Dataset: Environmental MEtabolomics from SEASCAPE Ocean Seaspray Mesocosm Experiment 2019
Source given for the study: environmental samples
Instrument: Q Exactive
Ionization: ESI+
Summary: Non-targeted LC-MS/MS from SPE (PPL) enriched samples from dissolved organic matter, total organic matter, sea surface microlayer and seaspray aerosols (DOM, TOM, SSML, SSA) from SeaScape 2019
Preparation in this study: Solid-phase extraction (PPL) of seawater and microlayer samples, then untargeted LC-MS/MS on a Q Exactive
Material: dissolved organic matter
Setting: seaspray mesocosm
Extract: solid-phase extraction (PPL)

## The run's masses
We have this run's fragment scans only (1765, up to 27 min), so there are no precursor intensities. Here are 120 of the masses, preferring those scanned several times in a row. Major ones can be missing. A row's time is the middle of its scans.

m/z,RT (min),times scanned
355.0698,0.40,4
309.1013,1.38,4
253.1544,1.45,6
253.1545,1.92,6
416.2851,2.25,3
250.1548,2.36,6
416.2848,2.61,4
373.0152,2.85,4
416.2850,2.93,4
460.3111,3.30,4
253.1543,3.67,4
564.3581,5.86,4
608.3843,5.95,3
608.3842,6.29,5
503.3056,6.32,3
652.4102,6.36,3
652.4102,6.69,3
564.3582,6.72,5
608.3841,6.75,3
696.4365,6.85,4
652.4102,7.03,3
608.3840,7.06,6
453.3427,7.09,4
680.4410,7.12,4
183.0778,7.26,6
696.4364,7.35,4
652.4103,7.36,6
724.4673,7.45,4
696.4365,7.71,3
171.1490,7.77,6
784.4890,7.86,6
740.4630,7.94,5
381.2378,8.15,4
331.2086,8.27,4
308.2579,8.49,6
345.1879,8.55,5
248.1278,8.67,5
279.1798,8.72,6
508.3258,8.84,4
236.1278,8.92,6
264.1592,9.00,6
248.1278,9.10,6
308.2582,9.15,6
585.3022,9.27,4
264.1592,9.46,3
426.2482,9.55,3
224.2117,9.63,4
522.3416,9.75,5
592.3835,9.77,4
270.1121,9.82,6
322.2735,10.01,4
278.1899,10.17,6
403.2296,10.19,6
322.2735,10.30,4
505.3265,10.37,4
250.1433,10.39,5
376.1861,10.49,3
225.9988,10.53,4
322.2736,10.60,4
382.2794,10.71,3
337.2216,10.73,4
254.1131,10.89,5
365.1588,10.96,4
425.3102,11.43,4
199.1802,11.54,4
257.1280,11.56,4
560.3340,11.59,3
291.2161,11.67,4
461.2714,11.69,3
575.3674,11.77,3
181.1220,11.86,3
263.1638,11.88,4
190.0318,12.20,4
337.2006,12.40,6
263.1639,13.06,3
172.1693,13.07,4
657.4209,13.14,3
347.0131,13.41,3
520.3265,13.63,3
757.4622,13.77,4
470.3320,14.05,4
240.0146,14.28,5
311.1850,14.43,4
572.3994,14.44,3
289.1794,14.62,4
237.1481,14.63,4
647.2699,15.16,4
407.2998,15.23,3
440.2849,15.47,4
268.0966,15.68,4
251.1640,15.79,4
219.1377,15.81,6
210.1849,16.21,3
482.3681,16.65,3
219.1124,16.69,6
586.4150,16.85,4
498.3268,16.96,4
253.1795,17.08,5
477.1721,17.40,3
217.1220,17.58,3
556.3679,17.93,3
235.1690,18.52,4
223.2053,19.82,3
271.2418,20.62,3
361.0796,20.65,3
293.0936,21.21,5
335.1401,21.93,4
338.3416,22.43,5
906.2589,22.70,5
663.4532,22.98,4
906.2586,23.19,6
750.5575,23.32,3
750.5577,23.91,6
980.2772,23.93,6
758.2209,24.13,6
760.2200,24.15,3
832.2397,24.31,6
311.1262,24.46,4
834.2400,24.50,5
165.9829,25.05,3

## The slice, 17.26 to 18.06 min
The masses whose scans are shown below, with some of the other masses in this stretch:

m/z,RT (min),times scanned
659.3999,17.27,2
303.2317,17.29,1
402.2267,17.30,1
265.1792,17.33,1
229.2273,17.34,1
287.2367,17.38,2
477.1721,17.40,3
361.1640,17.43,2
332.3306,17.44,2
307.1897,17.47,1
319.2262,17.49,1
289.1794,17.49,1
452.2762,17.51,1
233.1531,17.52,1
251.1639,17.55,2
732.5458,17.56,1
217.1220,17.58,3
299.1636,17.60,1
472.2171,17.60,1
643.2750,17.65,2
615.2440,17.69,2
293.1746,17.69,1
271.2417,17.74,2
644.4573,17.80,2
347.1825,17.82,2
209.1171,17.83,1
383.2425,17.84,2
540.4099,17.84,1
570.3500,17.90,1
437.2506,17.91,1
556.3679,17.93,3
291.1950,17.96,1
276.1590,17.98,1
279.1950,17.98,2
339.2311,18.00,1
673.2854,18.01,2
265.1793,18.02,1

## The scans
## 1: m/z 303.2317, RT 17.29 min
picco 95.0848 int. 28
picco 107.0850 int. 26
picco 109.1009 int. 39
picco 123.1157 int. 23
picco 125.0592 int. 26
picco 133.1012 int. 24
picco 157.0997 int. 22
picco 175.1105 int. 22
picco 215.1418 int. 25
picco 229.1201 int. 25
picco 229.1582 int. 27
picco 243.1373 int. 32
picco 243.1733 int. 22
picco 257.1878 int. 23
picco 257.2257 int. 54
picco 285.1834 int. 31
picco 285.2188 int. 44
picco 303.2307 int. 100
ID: Assigned ions: 257.2257 C19H29+, 229.1582 C16H21O+, 109.1009 C8H13+, 95.0848 C7H11+. Ion formula C20H31O2+; adduct and structure open.

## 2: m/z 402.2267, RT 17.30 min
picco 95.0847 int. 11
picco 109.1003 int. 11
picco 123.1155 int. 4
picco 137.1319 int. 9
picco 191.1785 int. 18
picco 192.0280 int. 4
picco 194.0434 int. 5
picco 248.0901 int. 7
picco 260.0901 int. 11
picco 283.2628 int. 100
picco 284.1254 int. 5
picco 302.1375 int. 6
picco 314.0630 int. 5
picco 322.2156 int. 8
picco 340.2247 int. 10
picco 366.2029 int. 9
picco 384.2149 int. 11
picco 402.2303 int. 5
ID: Mass differences fit H2O to 384.2149. Fragments with one fitting formula: 137.1319 C10H17+. No confident formula. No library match.

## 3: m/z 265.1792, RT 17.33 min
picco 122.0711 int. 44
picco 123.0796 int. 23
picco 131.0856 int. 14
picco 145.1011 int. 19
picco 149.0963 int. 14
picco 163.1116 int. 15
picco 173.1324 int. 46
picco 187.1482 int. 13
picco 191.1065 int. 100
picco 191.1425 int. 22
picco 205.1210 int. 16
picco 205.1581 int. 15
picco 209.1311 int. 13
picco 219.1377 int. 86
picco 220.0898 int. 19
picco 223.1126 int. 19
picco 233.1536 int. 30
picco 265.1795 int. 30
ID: Mass differences fit CH4O to 233.1536, C2H6O to 219.1377, C2H4O2 to 205.1581. Fragment formulas: 219.1377 C14H19O2+, 191.1065 C12H15O2+, 173.1324 C13H17+. Ion C16H25O3+, likely [M+H]+ of C16H24O3; structure open.

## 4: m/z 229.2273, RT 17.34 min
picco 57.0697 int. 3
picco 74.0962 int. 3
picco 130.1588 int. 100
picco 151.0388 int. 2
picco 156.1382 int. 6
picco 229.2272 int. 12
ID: Ion C13H29N2O+, likely [M+H]+ of C13H28N2O; structure open.
Ranked candidates for C13H28N2O [M+H]+:
  0.22 1,1,3-tributylurea, CCCCNC(=O)N(CCCC)CCCC
  0.78 something else

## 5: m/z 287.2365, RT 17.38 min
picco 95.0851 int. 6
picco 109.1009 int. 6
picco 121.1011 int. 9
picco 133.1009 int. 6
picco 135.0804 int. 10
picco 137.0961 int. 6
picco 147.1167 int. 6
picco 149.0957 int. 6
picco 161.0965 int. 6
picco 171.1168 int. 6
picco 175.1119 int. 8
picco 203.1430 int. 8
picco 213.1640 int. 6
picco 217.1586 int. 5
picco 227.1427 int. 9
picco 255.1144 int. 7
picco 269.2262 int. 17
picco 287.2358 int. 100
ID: Mass differences fit H2O to 269.2262. Assigned ions: 269.2262 C20H29+, 203.1430 C14H19O+, 175.1119 C12H15O+, 135.0804 C9H11O+, 121.1011 C9H13+, 95.0851 C7H11+. Tentatively the lipid FA 20:4 (C20H32O2, [M+H-H2O]+).

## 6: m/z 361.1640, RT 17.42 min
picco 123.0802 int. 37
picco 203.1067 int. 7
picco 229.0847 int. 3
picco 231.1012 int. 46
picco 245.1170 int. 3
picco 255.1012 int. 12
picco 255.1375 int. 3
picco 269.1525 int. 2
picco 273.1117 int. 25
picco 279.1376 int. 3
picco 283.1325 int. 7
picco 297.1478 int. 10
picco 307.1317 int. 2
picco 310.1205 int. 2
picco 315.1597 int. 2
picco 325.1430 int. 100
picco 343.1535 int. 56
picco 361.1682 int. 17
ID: Ion C20H25O6+, likely [M+H]+ of C20H24O6; structure open.

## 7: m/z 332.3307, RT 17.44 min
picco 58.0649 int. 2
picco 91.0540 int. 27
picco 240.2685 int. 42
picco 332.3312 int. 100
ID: Benzyl-dimethyl-tetradecylammonium, CCCCCCCCCCCCCC[N+](C)(C)Cc1ccccc1 or a close isomer (C23H42N, [M]+).

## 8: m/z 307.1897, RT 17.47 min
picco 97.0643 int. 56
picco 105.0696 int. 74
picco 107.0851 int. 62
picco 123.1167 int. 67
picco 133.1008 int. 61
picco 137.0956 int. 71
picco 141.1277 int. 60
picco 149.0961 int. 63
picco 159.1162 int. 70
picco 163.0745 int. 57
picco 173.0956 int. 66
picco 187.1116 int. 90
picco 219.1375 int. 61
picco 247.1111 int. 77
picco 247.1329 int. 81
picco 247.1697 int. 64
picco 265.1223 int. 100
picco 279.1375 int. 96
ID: Mass differences fit C2H4O2 to 247.1697. Ion formula probably C18H27O4+.

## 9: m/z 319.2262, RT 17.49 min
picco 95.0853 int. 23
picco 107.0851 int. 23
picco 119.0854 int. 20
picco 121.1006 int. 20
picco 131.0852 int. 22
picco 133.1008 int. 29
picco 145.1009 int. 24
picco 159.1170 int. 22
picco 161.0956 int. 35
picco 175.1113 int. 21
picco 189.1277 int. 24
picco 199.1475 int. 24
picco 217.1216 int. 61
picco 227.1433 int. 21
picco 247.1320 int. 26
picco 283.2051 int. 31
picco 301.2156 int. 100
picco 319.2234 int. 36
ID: Ion formula C20H31O3+; adduct and structure open.

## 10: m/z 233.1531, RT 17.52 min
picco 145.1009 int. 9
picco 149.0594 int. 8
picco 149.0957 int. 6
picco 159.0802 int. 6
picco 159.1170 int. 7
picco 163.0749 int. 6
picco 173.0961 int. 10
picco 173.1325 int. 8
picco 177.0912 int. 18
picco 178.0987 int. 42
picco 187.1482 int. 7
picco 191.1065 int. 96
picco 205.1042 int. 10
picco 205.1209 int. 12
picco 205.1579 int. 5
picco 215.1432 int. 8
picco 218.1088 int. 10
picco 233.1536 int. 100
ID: Ion formula C15H21O2+; adduct and structure open.

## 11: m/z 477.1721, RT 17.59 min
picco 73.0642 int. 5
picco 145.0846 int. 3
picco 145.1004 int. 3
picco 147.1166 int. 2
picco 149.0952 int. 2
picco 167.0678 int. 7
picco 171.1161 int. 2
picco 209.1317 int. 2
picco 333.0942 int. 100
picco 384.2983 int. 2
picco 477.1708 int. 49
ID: Ion formula C22H30NaO10+; adduct and structure open.

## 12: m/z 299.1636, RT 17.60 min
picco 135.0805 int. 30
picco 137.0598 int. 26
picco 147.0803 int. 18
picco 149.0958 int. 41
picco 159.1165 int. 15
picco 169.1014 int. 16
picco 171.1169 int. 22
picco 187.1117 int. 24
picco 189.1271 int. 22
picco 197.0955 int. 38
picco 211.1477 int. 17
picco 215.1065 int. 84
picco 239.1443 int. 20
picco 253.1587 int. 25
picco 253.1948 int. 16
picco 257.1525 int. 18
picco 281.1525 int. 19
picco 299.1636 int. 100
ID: Ion formula C19H23O3+; adduct and structure open.

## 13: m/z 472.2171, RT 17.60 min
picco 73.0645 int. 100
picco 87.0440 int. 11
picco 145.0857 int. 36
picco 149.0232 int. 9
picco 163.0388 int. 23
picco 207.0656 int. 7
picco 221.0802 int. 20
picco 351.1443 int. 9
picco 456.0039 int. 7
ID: Ion C22H34NO10+, likely [M+NH4]+ of C22H30O10; structure open.

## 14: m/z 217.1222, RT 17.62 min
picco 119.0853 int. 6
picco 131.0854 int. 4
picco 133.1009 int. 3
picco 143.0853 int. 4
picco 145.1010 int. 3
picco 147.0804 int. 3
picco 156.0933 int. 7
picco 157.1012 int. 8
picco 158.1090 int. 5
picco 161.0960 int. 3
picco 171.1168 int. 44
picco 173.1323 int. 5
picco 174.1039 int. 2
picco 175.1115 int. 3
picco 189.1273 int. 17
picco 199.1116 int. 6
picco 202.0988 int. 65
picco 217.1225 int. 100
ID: Ion formula C14H17O2+; adduct and structure open.

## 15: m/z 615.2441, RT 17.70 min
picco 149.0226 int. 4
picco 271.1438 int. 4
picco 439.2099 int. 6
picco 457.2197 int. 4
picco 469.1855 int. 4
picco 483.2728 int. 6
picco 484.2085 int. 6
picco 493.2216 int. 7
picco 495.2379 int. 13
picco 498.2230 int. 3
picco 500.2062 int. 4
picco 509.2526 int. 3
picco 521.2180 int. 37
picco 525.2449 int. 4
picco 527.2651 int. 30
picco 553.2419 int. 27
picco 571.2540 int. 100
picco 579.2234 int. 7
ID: Ion C33H35N4O8+, likely [M+H]+ of C33H34N4O8; structure open. Class: Tetrapyrroles and derivatives.

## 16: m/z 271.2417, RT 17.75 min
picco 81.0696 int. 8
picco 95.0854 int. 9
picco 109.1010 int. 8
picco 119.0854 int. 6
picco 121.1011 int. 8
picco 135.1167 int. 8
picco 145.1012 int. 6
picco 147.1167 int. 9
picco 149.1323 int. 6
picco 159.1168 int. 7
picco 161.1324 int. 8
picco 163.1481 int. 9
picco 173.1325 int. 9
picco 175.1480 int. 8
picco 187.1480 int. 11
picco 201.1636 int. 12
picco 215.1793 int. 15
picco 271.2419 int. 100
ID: Ion formula C20H31+; adduct and structure open.

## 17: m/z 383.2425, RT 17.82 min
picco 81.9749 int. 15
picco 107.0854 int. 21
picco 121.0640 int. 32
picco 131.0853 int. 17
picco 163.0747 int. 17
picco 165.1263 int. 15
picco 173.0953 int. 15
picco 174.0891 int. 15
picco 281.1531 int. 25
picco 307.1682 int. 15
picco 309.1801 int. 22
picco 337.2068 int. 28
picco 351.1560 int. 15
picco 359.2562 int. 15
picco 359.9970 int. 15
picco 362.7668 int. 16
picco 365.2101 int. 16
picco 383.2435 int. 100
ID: Ion formula probably C21H35O6+. This scan alone may not settle the call.

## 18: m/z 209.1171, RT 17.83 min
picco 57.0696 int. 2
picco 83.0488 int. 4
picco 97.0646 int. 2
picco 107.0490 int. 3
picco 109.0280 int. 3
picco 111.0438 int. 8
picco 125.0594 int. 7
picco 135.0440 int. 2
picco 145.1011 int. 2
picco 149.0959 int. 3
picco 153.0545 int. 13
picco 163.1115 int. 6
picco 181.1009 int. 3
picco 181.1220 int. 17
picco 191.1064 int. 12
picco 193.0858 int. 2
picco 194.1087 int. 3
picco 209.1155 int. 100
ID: Peaks explained: 191.1064 C12H15O2+, 181.1220 C11H17O2+, 153.0545 C8H9O3+. Ion formula C12H17O3+; adduct and structure open.

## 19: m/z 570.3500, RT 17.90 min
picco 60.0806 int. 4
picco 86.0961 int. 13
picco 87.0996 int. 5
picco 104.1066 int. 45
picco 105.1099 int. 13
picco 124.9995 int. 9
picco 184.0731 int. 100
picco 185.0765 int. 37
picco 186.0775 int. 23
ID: Fragments with one fitting formula: 104.1066 C5H14NO+, 86.0961 C5H12N+. No confident formula. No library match.

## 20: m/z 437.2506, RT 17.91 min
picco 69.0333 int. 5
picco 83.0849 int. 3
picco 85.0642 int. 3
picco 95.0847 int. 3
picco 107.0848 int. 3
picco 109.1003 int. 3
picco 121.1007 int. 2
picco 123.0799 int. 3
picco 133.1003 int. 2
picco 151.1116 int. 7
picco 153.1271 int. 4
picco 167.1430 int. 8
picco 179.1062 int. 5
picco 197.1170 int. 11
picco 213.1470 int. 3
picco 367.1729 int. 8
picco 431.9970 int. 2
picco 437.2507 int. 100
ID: Fragments with one fitting formula: 167.1430 C11H19O+, 153.1271 C10H17O+, 151.1116 C10H15O+, 83.0849 C6H11+, 69.0333 C4H5O+. No confident formula. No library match.

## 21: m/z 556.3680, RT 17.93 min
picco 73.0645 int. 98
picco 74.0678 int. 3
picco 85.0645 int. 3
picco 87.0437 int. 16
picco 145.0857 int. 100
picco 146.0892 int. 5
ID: Fragments: 145.0857 C7H13O3+, 87.0437 C4H7O2+, 73.0645 C4H9O+. Ion C26H54NO11+, likely [M+NH4]+ of C26H50O11; structure open.

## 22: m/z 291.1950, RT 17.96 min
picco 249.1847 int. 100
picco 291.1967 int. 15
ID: Ion formula C18H27O3+; adduct and structure open.

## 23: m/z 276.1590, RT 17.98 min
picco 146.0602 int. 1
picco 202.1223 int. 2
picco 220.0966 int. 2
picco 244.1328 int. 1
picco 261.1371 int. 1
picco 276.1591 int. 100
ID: Assigned ions: 220.0966 C12H14NO3+, 202.1223 C13H16NO+. Ion formula C16H22NO3+; adduct and structure open.

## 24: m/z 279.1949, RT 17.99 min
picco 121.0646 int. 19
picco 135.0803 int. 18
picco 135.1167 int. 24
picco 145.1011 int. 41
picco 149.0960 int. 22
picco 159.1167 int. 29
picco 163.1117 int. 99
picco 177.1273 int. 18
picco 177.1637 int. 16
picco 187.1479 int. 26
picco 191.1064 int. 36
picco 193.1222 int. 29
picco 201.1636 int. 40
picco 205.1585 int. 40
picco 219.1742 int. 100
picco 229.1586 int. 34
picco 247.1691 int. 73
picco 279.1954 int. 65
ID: Ion formula C17H27O3+; adduct and structure open.

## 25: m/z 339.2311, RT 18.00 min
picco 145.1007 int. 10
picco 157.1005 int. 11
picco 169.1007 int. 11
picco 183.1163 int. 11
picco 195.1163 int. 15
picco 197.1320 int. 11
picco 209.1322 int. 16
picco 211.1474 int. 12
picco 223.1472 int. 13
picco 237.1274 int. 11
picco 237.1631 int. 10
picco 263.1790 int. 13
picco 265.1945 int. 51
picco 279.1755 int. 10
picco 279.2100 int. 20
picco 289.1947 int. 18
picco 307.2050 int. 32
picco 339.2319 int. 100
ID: Fragments: 307.2050 C22H27O+, 265.1945 C20H25+. Ion formula C23H31O2+; adduct and structure open.

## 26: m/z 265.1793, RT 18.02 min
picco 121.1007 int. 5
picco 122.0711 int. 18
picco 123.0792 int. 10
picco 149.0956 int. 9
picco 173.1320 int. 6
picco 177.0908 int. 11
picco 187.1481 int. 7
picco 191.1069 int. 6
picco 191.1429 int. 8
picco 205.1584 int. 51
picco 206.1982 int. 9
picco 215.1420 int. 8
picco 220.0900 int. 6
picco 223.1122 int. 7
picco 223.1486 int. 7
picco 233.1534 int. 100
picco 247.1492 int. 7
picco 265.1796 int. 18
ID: Mass differences fit CH4O to 233.1534, C2H4O2 to 205.1584. Assigned ions: 233.1534 C15H21O2+, 205.1584 C14H21O+, 191.1429 C13H19O+, 177.0908 C11H13O2+, 149.0956 C10H13O+, 123.0792 C8H11O+. Ion C16H25O3+, likely [M+H]+ of C16H24O3; structure open.

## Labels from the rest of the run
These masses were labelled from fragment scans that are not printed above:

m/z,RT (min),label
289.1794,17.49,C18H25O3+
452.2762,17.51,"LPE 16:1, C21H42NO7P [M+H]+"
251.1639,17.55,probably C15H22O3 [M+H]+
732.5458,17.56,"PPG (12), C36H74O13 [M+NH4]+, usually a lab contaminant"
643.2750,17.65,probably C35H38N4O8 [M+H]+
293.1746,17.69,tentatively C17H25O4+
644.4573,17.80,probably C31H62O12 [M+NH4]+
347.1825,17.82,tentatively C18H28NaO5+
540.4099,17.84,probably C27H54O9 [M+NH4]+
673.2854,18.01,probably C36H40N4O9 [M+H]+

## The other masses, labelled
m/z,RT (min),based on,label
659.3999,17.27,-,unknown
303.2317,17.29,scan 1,C20H31O2+
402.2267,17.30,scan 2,unknown
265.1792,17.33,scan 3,probably C16H24O3 [M+H]+
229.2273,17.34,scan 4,probably C13H28N2O [M+H]+
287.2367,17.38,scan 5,"tentatively FA 20:4, C20H32O2 [M+H-H2O]+"
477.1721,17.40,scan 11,C22H30NaO10+
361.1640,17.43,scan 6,probably C20H24O6 [M+H]+
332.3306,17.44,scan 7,"Benzyl-dimethyl-tetradecylammonium or an isomer, C23H42N [M]+, usually a lab contaminant"
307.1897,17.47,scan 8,tentatively C18H27O4+
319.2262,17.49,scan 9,C20H31O3+
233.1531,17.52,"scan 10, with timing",probably [M+H-H2O]+ of the molecule that gives 251.1639 (C15H22O3)
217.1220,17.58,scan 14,C14H17O2+
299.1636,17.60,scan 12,C19H23O3+
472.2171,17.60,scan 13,probably C22H30O10 [M+NH4]+
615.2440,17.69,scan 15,probably C33H34N4O8 [M+H]+
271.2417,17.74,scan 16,C20H31+
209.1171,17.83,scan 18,C12H17O3+
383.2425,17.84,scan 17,tentatively C21H35O6+
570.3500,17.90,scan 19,unknown
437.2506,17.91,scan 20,unknown
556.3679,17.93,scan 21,probably C26H50O11 [M+NH4]+
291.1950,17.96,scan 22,C18H27O3+
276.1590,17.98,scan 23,C16H22NO3+
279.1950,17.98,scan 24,C17H27O3+
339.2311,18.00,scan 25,C23H31O2+
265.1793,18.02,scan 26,probably C16H24O3 [M+H]+

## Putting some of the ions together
- At 17.55 min, 2 masses probably come from one molecule, C15H22O3: 251.1639 [M+H]+ and 233.1531 [M+H-H2O]+.